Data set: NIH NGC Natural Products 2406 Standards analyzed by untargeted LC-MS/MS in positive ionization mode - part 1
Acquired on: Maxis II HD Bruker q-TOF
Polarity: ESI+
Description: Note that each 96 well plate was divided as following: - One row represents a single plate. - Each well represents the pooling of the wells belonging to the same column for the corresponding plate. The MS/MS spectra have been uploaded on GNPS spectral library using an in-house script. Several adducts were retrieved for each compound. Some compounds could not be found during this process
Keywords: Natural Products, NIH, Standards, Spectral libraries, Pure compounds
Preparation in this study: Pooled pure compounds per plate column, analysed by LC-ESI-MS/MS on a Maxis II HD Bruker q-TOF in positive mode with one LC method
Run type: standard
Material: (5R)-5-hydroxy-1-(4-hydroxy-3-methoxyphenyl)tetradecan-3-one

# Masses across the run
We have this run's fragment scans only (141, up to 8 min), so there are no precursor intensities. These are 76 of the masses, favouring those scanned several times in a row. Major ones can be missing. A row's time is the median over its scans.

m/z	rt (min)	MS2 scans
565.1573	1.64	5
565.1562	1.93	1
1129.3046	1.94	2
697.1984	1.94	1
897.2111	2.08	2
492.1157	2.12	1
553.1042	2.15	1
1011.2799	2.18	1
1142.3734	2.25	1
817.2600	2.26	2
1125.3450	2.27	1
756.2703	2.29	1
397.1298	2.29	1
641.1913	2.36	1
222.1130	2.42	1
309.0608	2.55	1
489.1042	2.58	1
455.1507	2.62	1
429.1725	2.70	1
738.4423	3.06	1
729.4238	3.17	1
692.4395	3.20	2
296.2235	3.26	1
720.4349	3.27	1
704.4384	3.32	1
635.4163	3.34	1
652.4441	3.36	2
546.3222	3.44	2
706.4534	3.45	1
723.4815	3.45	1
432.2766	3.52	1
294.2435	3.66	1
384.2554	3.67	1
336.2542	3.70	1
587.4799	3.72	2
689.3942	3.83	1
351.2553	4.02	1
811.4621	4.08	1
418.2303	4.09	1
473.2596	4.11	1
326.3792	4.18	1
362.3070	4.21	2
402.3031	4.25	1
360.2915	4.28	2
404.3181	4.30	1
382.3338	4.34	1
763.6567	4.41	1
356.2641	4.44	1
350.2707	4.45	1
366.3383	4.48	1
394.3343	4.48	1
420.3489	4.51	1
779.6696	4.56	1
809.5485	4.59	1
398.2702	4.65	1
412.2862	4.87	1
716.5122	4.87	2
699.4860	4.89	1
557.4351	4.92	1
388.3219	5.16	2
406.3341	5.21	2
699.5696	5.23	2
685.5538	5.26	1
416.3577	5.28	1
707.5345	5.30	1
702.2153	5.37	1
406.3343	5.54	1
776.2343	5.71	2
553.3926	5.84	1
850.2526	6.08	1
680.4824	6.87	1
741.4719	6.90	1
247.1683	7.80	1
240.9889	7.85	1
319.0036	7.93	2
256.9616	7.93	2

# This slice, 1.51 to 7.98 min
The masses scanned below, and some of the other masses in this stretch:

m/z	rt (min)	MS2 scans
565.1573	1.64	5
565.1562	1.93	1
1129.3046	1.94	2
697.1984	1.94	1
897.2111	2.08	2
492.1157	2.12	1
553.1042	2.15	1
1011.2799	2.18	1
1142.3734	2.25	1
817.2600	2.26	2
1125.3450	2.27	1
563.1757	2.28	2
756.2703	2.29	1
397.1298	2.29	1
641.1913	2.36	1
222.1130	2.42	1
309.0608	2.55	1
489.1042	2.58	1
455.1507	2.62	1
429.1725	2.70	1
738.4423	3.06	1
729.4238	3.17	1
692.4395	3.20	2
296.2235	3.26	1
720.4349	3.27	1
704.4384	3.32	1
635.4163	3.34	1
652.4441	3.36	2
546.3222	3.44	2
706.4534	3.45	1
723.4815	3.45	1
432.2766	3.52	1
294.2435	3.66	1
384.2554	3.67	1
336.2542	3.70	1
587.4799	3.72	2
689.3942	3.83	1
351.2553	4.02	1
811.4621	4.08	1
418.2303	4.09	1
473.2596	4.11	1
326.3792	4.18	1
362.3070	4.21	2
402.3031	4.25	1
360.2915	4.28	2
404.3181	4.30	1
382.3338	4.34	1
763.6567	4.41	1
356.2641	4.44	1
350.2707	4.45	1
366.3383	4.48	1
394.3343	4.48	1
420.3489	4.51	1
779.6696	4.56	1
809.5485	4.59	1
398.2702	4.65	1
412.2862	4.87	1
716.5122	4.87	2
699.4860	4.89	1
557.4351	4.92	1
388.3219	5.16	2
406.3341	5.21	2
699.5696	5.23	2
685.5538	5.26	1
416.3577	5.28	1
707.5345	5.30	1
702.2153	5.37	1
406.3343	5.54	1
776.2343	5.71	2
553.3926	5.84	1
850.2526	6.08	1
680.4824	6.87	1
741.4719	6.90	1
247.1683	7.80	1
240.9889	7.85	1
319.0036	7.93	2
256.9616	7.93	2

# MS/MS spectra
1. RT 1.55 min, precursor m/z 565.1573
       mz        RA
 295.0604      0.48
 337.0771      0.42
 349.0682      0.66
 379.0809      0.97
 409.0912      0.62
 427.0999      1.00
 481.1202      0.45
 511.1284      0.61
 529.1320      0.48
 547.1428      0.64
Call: Likely Isoschaftoside, O=c1cc(-c2ccc(O)cc2)oc2c(C3OC(CO)C(O)C(O)C3O)c(O)c(C3OCC(O)C(O)C3O)c(O)c12 or a close isomer (C26H28O14, [M+H]+). Confidence 0.89. Likely class: Flavonoids.
Chance of each structure for C26H28O14 [M+H]+:
  Isoschaftoside, O=c1cc(-c2ccc(O)cc2)oc2c(C3OC(CO)C(O)C(O)C3O)c(O)c(C3OCC(O)C(O)C3O)c(O)c12 (29%)
  Schaftoside, O=c1cc(-c2ccc(O)cc2)oc2c(C3OCC(O)C(O)C3O)c(O)c(C3OC(CO)C(O)C(O)C3O)c(O)c12 (27%)
  Apigenin 6-C-glucoside 8-C-arabinoside, O=c1cc(-c2ccc(O)cc2)oc2c(C3OC(CO)C(O)C3O)c(O)c(C3OC(CO)C(O)C(O)C3O)c(O)c12 (4%)
  O=c1c(C2OCC(O)C(O)C2O)c(-c2ccc(O)cc2)oc2cc(O)c(C3OC(CO)C(O)C(O)C3O)c(O)c12 (3%)
  other (37%)
Fragment ions:
  295.0604: C17H11O5+
  337.0771: C12H17O11+
  427.0999: C22H19O9+
  511.1284: C26H23O11+ loss of 3 H2O
  529.1320: C26H25O12+ loss of 2 H2O
  547.1428: C26H27O13+ loss of H2O

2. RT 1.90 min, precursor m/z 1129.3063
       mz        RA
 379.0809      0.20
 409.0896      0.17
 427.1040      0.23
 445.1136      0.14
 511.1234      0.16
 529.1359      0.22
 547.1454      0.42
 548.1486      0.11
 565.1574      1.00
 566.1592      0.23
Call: The ion is C52H57O28+. Some main peaks are unassigned, so the spectrum may be mixed.

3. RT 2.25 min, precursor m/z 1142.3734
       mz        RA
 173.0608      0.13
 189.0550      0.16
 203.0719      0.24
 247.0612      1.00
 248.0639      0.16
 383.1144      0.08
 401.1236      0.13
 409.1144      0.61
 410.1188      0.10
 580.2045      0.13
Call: Likely formula C54H60O26 ([M+NH4]+, ion C54H64NO26+). Confidence 0.71.
Fragment ions:
  173.0608: C11H9O2+
  189.0550: C11H9O3+
  203.0719: C12H11O3+
  247.0612: C13H11O5+
  401.1236: C21H21O8+

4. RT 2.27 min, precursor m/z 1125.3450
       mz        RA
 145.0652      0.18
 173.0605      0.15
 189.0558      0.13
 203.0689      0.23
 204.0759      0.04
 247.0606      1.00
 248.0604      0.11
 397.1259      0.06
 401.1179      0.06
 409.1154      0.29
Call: Comes out with scan 3, and together they fit one molecule, C54H60O26, as [M+NH4]+ there and [M+H]+ here. From this scan alone: [2M+H]+ of C27H30O13; a weak lead is COc1cc(C2c3cc4c(c(OC5OC(CO)C(O)C(O)C5O)c3CC3COC(=O)C32)OCO4)cc(OC)c1O or something close to it. Another ion of the same compound would help confirm this. Confidence 0.52.
Fragment ions:
  145.0652: C10H9O+
  173.0605: C11H9O2+
  189.0558: C11H9O3+
  203.0689: C12H11O3+
  247.0606: C13H11O5+
  401.1179: C28H17O3+

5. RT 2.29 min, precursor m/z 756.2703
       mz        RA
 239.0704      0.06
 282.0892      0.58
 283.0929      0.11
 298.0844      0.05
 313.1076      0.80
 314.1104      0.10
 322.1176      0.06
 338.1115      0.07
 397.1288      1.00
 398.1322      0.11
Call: Likely formula C34H42O18 ([M+NH4]+, ion C34H46NO18+). Confidence 0.95. Likely class: Lignan lactones.
Chance of each structure for C34H42O18 [M+NH4]+:
  Picropodophyllin-4-O-, COc1cc(C2c3cc4c(cc3C(OC3OC(COC5OC(CO)C(O)C(O)C5O)C(O)C(O)C3O)C3COC(=O)C23)OCO4)cc(OC)c1OC (44%)
  COc1cc(C2c3cc4c(cc3C(OC3OC(CO)C(O)C(O)C3OC3OC(CO)C(O)C(O)C3O)C3COC(=O)C23)OCO4)cc(OC)c1OC (in silico) (3%)
  COc1cc(C2c3cc4c(cc3C(OC3OC(CO)C(OC5OC(CO)C(O)C(O)C5O)C(O)C3O)C3COC(=O)C23)OCO4)cc(OC)c1OC (in silico) (3%)
  other (50%)
Fragment ions:
  239.0704: C15H11O3+
  298.0844: C20H12NO2+
  313.1076: C18H17O5+
  338.1115: C12H20NO10+
  397.1288: C22H21O7+

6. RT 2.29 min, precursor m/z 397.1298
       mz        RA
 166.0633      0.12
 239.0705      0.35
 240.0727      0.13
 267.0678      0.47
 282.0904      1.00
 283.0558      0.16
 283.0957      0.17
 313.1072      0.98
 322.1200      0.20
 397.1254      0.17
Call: The ion is C22H21O7+. Confidence 0.98. Likely class: Lignan lactones.
Fragment ions:
  239.0705: C15H11O3+
  267.0678: C16H11O4+
  313.1072: C18H17O5+ loss of C4H4O2
  397.1254: precursor

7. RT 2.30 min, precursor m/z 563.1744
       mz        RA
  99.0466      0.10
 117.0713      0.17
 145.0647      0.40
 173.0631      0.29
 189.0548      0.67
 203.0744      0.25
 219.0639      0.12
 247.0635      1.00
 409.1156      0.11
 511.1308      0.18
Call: Comes out with scan 4, and the two masses fit one molecule, C27H30O13, as [2M+H]+ there and [M+H]+ here. [M+H]+ of C27H30O13; a weak lead is COc1cc(C2c3cc4c(c(OC5OC(CO)C(O)C(O)C5O)c3CC3COC(=O)C32)OCO4)cc(OC)c1O or something close to it. Confidence 0.56. Likely class: Lignan glycosides.
Chance of each structure for C27H30O13 [M+H]+:
  COc1cc(C2c3cc4c(c(OC5OC(CO)C(O)C(O)C5O)c3CC3COC(=O)C32)OCO4)cc(OC)c1O (37%)
  other (63%)
Fragment ions:
  117.0713: C9H9+
  145.0647: C10H9O+
  189.0548: C11H9O3+
  219.0639: C12H11O4+
  247.0635: C6H15O10+
  409.1156: C19H21O10+

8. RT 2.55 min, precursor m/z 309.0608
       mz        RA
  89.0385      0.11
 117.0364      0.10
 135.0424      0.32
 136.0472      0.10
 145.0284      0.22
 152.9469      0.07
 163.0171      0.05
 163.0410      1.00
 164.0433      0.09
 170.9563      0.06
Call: Tentative composition C14H13O8+. Confidence 0.77.
Fragment ions:
  89.0385: C7H5+
  135.0424: C8H7O2+
  145.0284: C9H5O2+
  163.0410: C9H7O3+

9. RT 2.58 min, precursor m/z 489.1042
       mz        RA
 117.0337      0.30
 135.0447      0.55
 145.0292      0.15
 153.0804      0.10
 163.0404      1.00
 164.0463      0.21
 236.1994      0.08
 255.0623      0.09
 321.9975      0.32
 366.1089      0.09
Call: Tentative composition C23H21O12+. Confidence 0.56.
Chance of each structure for C23H20O12 [M+H]+:
  COC(=O)C(OC(=O)C=Cc1ccc(O)c(O)c1)C(OC(=O)C=Cc1ccc(O)c(O)c1)C(=O)O (13%)
  other (87%)
Fragment ions:
  117.0337: C8H5O+
  135.0447: C8H7O2+
  145.0292: C9H5O2+
  163.0404: C9H7O3+
  255.0623: C15H11O4+

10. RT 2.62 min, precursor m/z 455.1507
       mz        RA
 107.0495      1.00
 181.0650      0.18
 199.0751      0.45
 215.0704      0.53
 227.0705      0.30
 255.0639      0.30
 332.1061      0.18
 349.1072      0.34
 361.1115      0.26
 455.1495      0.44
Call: Likely epsilon-viniferin, Oc1ccc(C=Cc2cc(O)cc3c2C(c2cc(O)cc(O)c2)C(c2ccc(O)cc2)O3)cc1 or a close isomer (C28H22O6, [M+H]+). Confidence 0.82. Likely class: 2-arylbenzofuran flavonoids.
Chance of each structure for C28H22O6 [M+H]+:
  epsilon-viniferin, Oc1ccc(C=Cc2cc(O)cc3c2C(c2cc(O)cc(O)c2)C(c2ccc(O)cc2)O3)cc1 (21%)
  delta-viniferin, Oc1ccc(C2Oc3ccc(C=Cc4cc(O)cc(O)c4)cc3C2c2cc(O)cc(O)c2)cc1 (5%)
  Oc1ccc(C=Cc2cc(O)cc3c2C(c2ccc(O)cc2)C(c2cc(O)cc(O)c2)O3)cc1 (3%)
  other (71%)
Fragment ions:
  107.0495: C7H7O+
  181.0650: C13H9O+
  199.0751: C13H11O2+
  215.0704: C13H11O3+
  227.0705: C14H11O3+
  255.0639: C15H11O4+
  349.1072: C21H17O5+
  455.1495: precursor

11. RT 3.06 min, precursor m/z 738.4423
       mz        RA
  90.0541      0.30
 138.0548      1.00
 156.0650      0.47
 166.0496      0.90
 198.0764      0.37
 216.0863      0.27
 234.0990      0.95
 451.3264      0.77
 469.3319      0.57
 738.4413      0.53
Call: Likely formula C39H63NO12 ([M+H]+, ion C39H64NO12+). Confidence 0.76.
Chance of each structure for C39H63NO12 [M+H]+:
  COC(=O)CNC(=O)CC(C)(O)CC(=O)OC1C(O)CC2(C)C3=C(CCC2C1(C)C)C1(C)CCC(C(CCC(O)C(C)(C)O)C(=O)O)C1(C)C(O)C3 (in silico) (10%)
  COC(=O)CNC(=O)CC(C)(O)CC(=O)OC1CC2(C)C3=C(CCC2C(C)(C)C1O)C1(C)CCC(C(CCC(O)C(C)(C)O)C(=O)O)C1(C)C(O)C3 (in silico) (3%)
  other (87%)
Fragment ions:
  90.0541: C3H8NO2+
  138.0548: C7H8NO2+
  156.0650: C7H10NO3+
  166.0496: C8H8NO3+
  198.0764: C9H12NO4+
  216.0863: C9H14NO5+
  234.0990: C9H16NO6+
  451.3264: C23H47O8+
  738.4413: precursor

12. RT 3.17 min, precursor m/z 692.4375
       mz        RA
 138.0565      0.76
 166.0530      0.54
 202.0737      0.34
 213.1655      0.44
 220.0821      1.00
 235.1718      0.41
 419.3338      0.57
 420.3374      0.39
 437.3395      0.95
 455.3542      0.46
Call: The ion is C38H62NO10+. Confidence 1.00. Likely class: Prenol lipids.
Fragment ions:
  138.0565: C7H8NO2+
  213.1655: C16H21+
  220.0821: C8H14NO6+
  235.1718: C15H23O2+
  437.3395: C30H45O2+
  455.3542: C30H47O3+

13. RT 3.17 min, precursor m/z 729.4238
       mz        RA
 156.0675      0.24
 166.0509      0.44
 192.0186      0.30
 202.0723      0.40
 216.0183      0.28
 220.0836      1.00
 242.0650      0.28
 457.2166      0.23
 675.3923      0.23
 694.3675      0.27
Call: Tentative composition C39H62NaO11+. Another ion of the same compound would help confirm this. Confidence 0.64.
Fragment ions:
  457.2166: C24H34NaO7+

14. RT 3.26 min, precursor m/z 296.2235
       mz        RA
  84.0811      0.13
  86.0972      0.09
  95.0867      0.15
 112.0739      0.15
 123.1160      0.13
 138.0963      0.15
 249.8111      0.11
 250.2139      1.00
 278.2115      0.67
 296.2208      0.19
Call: Tentative composition C17H30NO3+. Confidence 0.87.
Fragment ions:
  84.0811: C5H10N+
  86.0972: C5H12N+
  95.0867: C7H11+
  112.0739: C6H10NO+
  123.1160: C9H15+
  250.2139: C16H28NO+ loss of CH2O2
  278.2115: C17H28NO2+ loss of H2O
  296.2208: precursor

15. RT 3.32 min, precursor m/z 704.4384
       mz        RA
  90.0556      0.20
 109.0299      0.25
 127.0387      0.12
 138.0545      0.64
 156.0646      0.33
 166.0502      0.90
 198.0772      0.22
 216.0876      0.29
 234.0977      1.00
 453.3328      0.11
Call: Likely formula C39H61NO10 ([M+H]+, ion C39H62NO10+). Confidence 0.83. Likely class: Prenol lipids.
Fragment ions:
  90.0556: C3H8NO2+
  109.0299: C6H5O2+
  127.0387: C6H7O3+
  138.0545: C7H8NO2+
  156.0646: C7H10NO3+
  166.0502: C8H8NO3+
  198.0772: C9H12NO4+
  216.0876: C9H14NO5+
  234.0977: C9H16NO6+
  453.3328: C30H45O3+

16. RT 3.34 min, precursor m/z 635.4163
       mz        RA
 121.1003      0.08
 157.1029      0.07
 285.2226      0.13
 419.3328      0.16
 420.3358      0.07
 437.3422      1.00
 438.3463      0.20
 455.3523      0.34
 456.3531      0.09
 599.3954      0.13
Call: The ion is C36H59O9+. Confidence 0.94.
Fragment ions:
  121.1003: C9H13+
  157.1029: C12H13+
  285.2226: C20H29O+
  419.3328: C23H47O6+
  455.3523: C30H47O3+
  599.3954: C36H55O7+ loss of 2 H2O

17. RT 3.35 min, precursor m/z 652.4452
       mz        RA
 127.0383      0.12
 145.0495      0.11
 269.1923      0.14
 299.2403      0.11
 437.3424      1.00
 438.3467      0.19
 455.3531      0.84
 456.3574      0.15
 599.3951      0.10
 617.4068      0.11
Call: Likely formula C36H58O9 ([M+NH4]+, ion C36H62NO9+). Confidence 0.84.
Chance of each structure for C36H58O9 [M+NH4]+:
  CC(CCC(O)C(C)(C)O)C1CCC2(C)C3=C(CC(O)C12C)C1(C)CC(OC(=O)CC(C)(O)CC(=O)O)C(=O)C(C)(C)C1CC3 (in silico) (10%)
  other (90%)
Fragment ions:
  127.0383: C6H7O3+
  145.0495: C6H9O4+
  269.1923: C19H25O+
  299.2403: C21H31O+
  437.3424: C23H49O7+
  455.3531: C30H47O3+
  599.3951: C36H55O7+ loss of 2 H2O + NH3
  617.4068: C36H57O8+ loss of H2O + NH3

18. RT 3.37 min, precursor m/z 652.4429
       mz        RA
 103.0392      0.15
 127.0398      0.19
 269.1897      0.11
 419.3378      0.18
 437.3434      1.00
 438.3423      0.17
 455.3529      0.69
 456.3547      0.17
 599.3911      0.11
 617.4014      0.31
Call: Likely formula C36H58O9 ([M+NH4]+, ion C36H62NO9+). Confidence 0.83.
Chance of each structure for C36H58O9 [M+NH4]+:
  CC(CCC(O)C(C)(C)O)C1CCC2(C)C3=C(CC(O)C12C)C1(C)CC(OC(=O)CC(C)(O)CC(=O)O)C(=O)C(C)(C)C1CC3 (in silico) (10%)
  other (90%)
Fragment ions:
  103.0392: C4H7O3+
  127.0398: C6H7O3+
  269.1897: C19H25O+
  419.3378: C23H47O6+
  437.3434: C23H49O7+
  438.3423: C22H48NO7+
  455.3529: C30H47O3+
  599.3911: C36H55O7+ loss of 2 H2O + NH3
  617.4014: C36H57O8+ loss of H2O + NH3

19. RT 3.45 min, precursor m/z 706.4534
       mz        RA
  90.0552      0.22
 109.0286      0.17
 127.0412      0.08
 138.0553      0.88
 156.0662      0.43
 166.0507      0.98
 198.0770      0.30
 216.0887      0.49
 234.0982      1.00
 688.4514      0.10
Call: The ion is C39H64NO10+. Confidence 0.98. Likely class: Prenol lipids.
Chance of each structure:
  COC(=O)CNC(=O)CC(C)(O)CC(=O)OC1C(O)CC2(C)C3=C(CCC2C1(C)C)C1(C)CCC(C(CO)CCC(O)C(C)(C)O)C1(C)C(O)C3 as [M+H-H2O]+ (25%)
  Fasciculol F, COC(=O)CNC(=O)CC(C)(O)CC(=O)OC1CC2(C)C3=C(CCC2C(C)(C)C1O)C1(C)CCC(C(CO)CCC(O)C(C)(C)O)C1(C)C(O)C3 as [M+H-H2O]+ (7%)
  C=C(CCC(O)C(C)(C)O)C1CCC2(C)C3=C(CC(O)C12C)C1(C)CC(O)C(OC(=O)CC(C)(O)CC(=O)NCC(=O)OC)C(C)(C)C1CC3 as [M+H]+ (in silico) (4%)
  other (64%)
Fragment ions:
  90.0552: C3H8NO2+
  109.0286: C6H5O2+
  138.0553: C7H8NO2+
  156.0662: C7H10NO3+
  166.0507: C8H8NO3+
  198.0770: C9H12NO4+
  216.0887: C9H14NO5+
  234.0982: C9H16NO6+

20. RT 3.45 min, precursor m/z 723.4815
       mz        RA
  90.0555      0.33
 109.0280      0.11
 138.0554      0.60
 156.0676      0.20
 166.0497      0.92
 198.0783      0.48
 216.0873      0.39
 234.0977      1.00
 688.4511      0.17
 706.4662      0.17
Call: Tentative composition C39H67N2O10+. Confidence 0.56.
Fragment ions:
  90.0555: C3H8NO2+
  109.0280: C6H5O2+
  138.0554: C7H8NO2+
  166.0497: C8H8NO3+
  216.0873: C9H14NO5+
  234.0977: C9H16NO6+

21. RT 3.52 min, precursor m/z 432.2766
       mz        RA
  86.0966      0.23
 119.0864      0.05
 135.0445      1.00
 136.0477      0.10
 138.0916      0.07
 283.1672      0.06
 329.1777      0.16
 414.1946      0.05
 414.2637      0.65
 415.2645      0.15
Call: Likely formula C25H37NO5 ([M+H]+, ion C25H38NO5+). A better scan would help confirm this. Confidence 0.82.
Chance of each structure for C25H37NO5 [M+H]+:
  Piericidin C1, COc1nc(CC=C(C)CC=CC(C)=CC(C)C(O)C2(C)OC2C)c(C)c(O)c1OC (31%)
  other (69%)
Fragment ions:
  86.0966: C5H12N+
  119.0864: C9H11+
  135.0445: C8H7O2+
  138.0916: C8H12NO+
  283.1672: C19H23O2+
  414.2637: C25H36NO4+ loss of H2O

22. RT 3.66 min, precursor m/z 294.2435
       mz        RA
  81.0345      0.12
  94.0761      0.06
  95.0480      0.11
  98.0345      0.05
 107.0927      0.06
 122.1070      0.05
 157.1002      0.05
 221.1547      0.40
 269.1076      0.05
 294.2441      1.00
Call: Tentative composition C18H32NO2+. Another ion of the same compound would help confirm this. Confidence 0.51.
Fragment ions:
  81.0345: C5H5O+
  95.0480: C6H7O+
  157.1002: C12H13+
  221.1547: C14H21O2+ loss of C4H11N
  294.2441: precursor

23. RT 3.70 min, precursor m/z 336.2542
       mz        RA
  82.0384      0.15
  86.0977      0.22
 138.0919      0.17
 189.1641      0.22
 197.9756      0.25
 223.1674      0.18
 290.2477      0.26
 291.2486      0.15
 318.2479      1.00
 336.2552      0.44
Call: Tentative composition C20H34NO3+.

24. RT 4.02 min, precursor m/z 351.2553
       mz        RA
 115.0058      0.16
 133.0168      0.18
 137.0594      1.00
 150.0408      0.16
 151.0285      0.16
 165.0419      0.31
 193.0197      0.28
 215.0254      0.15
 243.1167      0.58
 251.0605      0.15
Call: Tentative composition C21H35O4+. Some main peaks are unassigned, so the spectrum may be mixed.

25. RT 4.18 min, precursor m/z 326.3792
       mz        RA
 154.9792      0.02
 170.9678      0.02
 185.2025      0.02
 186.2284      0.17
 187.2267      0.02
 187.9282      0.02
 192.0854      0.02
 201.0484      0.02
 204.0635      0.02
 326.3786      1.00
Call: Tentative composition C22H48N+. A better scan would help confirm this.

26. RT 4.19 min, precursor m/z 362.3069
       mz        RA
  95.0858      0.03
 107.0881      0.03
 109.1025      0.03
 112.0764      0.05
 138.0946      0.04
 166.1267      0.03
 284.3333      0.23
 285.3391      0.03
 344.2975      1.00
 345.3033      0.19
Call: Tentative composition C23H40NO2+. A better scan would help confirm this. Confidence 0.71.
Fragment ions:
  112.0764: C6H10NO+
  344.2975: C23H38NO+ loss of H2O

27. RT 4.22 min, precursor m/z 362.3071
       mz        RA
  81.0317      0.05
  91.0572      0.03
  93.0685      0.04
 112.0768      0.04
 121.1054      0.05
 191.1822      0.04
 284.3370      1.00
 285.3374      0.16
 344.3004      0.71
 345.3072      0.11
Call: Tentative composition C23H40NO2+. A better scan would help confirm this. Some main peaks are unassigned, so the spectrum may be mixed.

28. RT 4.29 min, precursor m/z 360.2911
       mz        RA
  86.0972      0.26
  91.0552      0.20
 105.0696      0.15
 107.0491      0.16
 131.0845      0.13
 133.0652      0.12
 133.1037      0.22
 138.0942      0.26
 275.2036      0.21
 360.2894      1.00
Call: Tentative composition C23H38NO2+. Confidence 0.78.
Fragment ions:
  86.0972: C5H12N+
  91.0552: C7H7+
  105.0696: C8H9+
  107.0491: C7H7O+
  131.0845: C10H11+
  133.0652: C9H9O+
  275.2036: C18H27O2+ loss of C5H11N
  360.2894: precursor

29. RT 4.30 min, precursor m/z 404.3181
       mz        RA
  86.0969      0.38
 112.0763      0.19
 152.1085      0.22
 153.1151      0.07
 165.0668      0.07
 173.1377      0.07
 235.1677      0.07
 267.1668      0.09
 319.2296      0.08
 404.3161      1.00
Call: Tentative composition C25H42NO3+. A better scan would help confirm this. Confidence 0.75.
Fragment ions:
  86.0969: C5H12N+
  112.0763: C6H10NO+
  152.1085: C9H14NO+
  235.1677: C15H23O2+
  404.3161: precursor

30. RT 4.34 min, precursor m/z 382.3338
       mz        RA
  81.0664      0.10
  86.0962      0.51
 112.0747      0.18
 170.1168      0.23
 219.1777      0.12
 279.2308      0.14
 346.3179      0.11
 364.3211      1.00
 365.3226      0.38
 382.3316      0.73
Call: Likely formula C23H43NO3 ([M+H]+, ion C23H44NO3+). Confidence 0.71.
Fragment ions:
  86.0962: C5H12N+
  112.0747: C6H10NO+
  170.1168: C9H16NO2+
  279.2308: C18H31O2+
  364.3211: C23H42NO2+ loss of H2O
  382.3316: precursor

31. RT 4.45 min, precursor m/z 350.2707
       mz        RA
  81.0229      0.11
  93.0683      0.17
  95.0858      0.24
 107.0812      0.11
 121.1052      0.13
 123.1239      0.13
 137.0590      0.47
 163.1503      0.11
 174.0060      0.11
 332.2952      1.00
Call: Tentative composition C21H36NO3+. Some main peaks are unassigned, so the spectrum may be mixed.

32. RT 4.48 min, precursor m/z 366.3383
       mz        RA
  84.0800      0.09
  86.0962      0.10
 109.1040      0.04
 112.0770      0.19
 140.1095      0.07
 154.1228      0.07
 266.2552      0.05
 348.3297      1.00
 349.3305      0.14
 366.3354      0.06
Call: Tentatively the lipid FA 18:1;O amide of piperidine (C23H43NO2, [M+H]+). Confidence 0.58.
Fragment ions:
  84.0800: C5H10N+
  86.0962: C5H12N+
  112.0770: C6H10NO+
  154.1228: C9H16NO+
  348.3297: C23H42NO+ loss of H2O
  366.3354: precursor

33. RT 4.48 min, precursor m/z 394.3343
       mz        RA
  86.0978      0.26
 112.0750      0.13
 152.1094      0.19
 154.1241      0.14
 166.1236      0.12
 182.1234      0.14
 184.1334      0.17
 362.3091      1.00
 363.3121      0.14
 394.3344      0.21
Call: Tentative composition C24H44NO3+. Confidence 0.52.
Fragment ions:
  86.0978: C5H12N+
  112.0750: C6H10NO+
  154.1241: C9H16NO+
  166.1236: C10H16NO+
  184.1334: C10H18NO2+
  362.3091: C23H40NO2+ loss of CH4O
  394.3344: precursor

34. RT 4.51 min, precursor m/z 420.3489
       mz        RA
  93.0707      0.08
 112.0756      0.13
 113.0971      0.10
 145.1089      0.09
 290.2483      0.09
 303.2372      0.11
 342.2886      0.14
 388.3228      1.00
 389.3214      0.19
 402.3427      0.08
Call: Tentative composition C26H46NO3+. Confidence 0.54.
Fragment ions:
  93.0707: C7H9+
  112.0756: C6H10NO+
  113.0971: C7H13O+
  290.2483: C19H32NO+
  388.3228: C25H42NO2+ loss of CH4O

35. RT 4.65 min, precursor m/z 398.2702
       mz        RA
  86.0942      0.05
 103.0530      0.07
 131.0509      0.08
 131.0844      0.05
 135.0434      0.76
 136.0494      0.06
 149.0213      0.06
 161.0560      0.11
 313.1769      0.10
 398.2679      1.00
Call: The ion is C25H36NO3+. Confidence 0.93. Likely class: Benzodioxoles.
Fragment ions:
  103.0530: C8H7+
  131.0509: C9H7O+
  131.0844: C10H11+
  135.0434: C8H7O2+
  313.1769: C20H25O3+ loss of C5H11N
  398.2679: precursor

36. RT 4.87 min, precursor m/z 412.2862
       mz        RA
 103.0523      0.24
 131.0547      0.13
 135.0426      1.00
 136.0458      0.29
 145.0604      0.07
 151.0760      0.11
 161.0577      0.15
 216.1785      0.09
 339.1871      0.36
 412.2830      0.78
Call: The ion is C26H38NO3+.

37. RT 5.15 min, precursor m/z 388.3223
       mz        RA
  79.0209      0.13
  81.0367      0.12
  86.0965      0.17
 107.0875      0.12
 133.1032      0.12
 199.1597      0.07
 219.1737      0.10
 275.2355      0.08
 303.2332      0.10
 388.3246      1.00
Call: Tentative composition C25H42NO2+. A better scan would help confirm this. Confidence 0.76.
Fragment ions:
  86.0965: C5H12N+
  219.1737: C15H23O+
  275.2355: C19H31O+
  303.2332: C20H31O2+ loss of C5H11N
  388.3246: precursor

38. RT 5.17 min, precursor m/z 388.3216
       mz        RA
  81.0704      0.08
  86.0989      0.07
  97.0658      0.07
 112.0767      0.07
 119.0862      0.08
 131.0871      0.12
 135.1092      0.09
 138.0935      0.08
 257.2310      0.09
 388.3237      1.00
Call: Tentative composition C25H42NO2+.

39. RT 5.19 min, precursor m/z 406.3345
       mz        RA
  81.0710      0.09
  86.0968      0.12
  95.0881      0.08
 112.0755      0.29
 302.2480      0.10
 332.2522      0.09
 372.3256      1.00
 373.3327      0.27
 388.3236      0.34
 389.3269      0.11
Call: Tentative composition C25H44NO3+.

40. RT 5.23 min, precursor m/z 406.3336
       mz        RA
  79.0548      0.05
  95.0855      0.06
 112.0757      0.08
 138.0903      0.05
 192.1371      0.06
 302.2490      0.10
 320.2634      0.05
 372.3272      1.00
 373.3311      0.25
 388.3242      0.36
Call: Tentative composition C25H44NO3+.

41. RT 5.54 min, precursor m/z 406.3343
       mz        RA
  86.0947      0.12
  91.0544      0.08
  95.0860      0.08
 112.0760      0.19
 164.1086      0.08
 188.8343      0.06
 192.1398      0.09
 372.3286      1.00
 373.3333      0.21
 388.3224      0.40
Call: Tentative composition C25H44NO3+.

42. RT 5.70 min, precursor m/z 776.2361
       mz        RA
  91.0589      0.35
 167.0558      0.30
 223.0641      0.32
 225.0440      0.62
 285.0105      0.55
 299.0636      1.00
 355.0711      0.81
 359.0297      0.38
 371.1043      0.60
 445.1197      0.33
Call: Reads as siloxane background ion. A better scan would help confirm this. Confidence 0.92.

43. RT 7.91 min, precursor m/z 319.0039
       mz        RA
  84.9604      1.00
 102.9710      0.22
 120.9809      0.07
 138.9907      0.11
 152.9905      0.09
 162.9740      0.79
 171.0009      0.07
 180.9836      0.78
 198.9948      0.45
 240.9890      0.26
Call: Reads as inorganic or metal-containing ion. Confidence 0.80.

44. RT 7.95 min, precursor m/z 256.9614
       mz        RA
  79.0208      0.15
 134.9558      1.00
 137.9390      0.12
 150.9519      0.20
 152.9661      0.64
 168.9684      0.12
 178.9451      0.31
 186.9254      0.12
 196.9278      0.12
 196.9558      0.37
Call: Reads as inorganic or metal-containing ion. Confidence 0.80.

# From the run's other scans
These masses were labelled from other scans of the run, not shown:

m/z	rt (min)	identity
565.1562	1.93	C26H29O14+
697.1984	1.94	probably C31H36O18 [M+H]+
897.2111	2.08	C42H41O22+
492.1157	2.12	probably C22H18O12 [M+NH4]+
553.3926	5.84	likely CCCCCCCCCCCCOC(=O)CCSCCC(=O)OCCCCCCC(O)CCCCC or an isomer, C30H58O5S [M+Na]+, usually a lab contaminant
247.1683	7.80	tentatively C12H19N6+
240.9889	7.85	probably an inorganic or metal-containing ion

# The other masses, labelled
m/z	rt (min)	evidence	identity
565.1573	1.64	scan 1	likely Isoschaftoside or an isomer, C26H28O14 [M+H]+
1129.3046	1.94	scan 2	probably C52H57O28+ (the spectrum may be mixed)
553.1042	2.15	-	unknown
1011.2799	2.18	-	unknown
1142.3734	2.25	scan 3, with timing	probably [2M+NH4]+ of the molecule that gives 563.1757 (C27H30O13)
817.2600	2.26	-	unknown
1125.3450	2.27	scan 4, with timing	probably [2M+H]+ of the molecule that gives 563.1757 (C27H30O13)
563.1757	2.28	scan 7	tentatively COc1cc(C2c3cc4c(c(OC5OC(CO)C(O)C(O)C5O)c3CC3COC(=O)C32)OCO4)cc(OC)c1O or an isomer, C27H30O13 [M+H]+
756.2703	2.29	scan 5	probably C34H42O18 [M+NH4]+
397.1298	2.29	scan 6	C22H21O7+
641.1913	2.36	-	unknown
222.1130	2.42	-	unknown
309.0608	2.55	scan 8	tentatively C14H13O8+
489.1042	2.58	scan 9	tentatively C23H21O12+
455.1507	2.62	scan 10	likely epsilon-viniferin or an isomer, C28H22O6 [M+H]+
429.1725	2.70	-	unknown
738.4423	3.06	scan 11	probably C39H63NO12 [M+H]+
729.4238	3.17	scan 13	tentatively C39H62NaO11+
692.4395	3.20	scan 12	C38H62NO10+
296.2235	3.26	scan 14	tentatively C17H30NO3+
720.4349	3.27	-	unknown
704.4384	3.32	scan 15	probably C39H61NO10 [M+H]+
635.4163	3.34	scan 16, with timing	probably [M+H]+ of the molecule that gives 652.4441 (C36H58O9)
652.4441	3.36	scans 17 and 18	probably C36H58O9 [M+NH4]+
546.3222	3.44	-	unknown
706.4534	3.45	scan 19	C39H64NO10+
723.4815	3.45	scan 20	tentatively C39H67N2O10+
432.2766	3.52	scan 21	probably C25H37NO5 [M+H]+
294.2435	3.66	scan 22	tentatively C18H32NO2+
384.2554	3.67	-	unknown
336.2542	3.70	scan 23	tentatively C20H34NO3+
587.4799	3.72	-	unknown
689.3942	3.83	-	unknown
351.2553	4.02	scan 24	tentatively C21H35O4+ (the spectrum may be mixed)
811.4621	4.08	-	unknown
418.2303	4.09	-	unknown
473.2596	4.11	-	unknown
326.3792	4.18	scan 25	tentatively C22H48N+
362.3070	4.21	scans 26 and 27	tentatively C23H40NO2+
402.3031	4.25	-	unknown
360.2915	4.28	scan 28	tentatively C23H38NO2+
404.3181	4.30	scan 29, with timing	tentatively C25H42NO3+, though it may just be [M+Na]+ of the molecule that gives 382.3338 (C23H43NO3)
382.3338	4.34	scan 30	probably C23H43NO3 [M+H]+
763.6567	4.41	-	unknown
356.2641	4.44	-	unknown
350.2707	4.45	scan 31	tentatively C21H36NO3+ (the spectrum may be mixed)
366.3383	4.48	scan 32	tentatively FA 18:1;O amide of piperidine, C23H43NO2 [M+H]+
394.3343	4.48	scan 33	tentatively C24H44NO3+
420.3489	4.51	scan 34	tentatively C26H46NO3+
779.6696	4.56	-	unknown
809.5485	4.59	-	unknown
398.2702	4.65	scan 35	C25H36NO3+
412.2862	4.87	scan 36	probably C26H38NO3+
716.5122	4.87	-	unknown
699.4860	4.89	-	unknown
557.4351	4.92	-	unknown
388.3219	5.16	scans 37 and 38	tentatively C25H42NO2+
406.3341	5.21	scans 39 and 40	tentatively C25H44NO3+
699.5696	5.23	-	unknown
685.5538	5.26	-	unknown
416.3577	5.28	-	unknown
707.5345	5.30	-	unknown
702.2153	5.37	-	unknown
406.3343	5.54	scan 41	tentatively C25H44NO3+
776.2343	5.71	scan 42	probably a siloxane background ion
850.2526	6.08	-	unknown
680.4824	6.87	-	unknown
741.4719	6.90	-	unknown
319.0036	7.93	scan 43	probably an inorganic or metal-containing ion
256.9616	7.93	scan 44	probably an inorganic or metal-containing ion

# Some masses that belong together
- At 2.28 min, 3 masses probably come from one molecule, tentatively COc1cc(C2c3cc4c(c(OC5OC(CO)C(O)C(O)C5O)c3CC3COC(=O)C32)OCO4)cc(OC)c1O or an isomer (C27H30O13): 563.1757 [M+H]+, 1125.3450 [2M+H]+ and 1142.3734 [2M+NH4]+.
- At 3.36 min, 2 masses probably come from one molecule, C36H58O9: 652.4441 [M+NH4]+ and 635.4163 [M+H]+.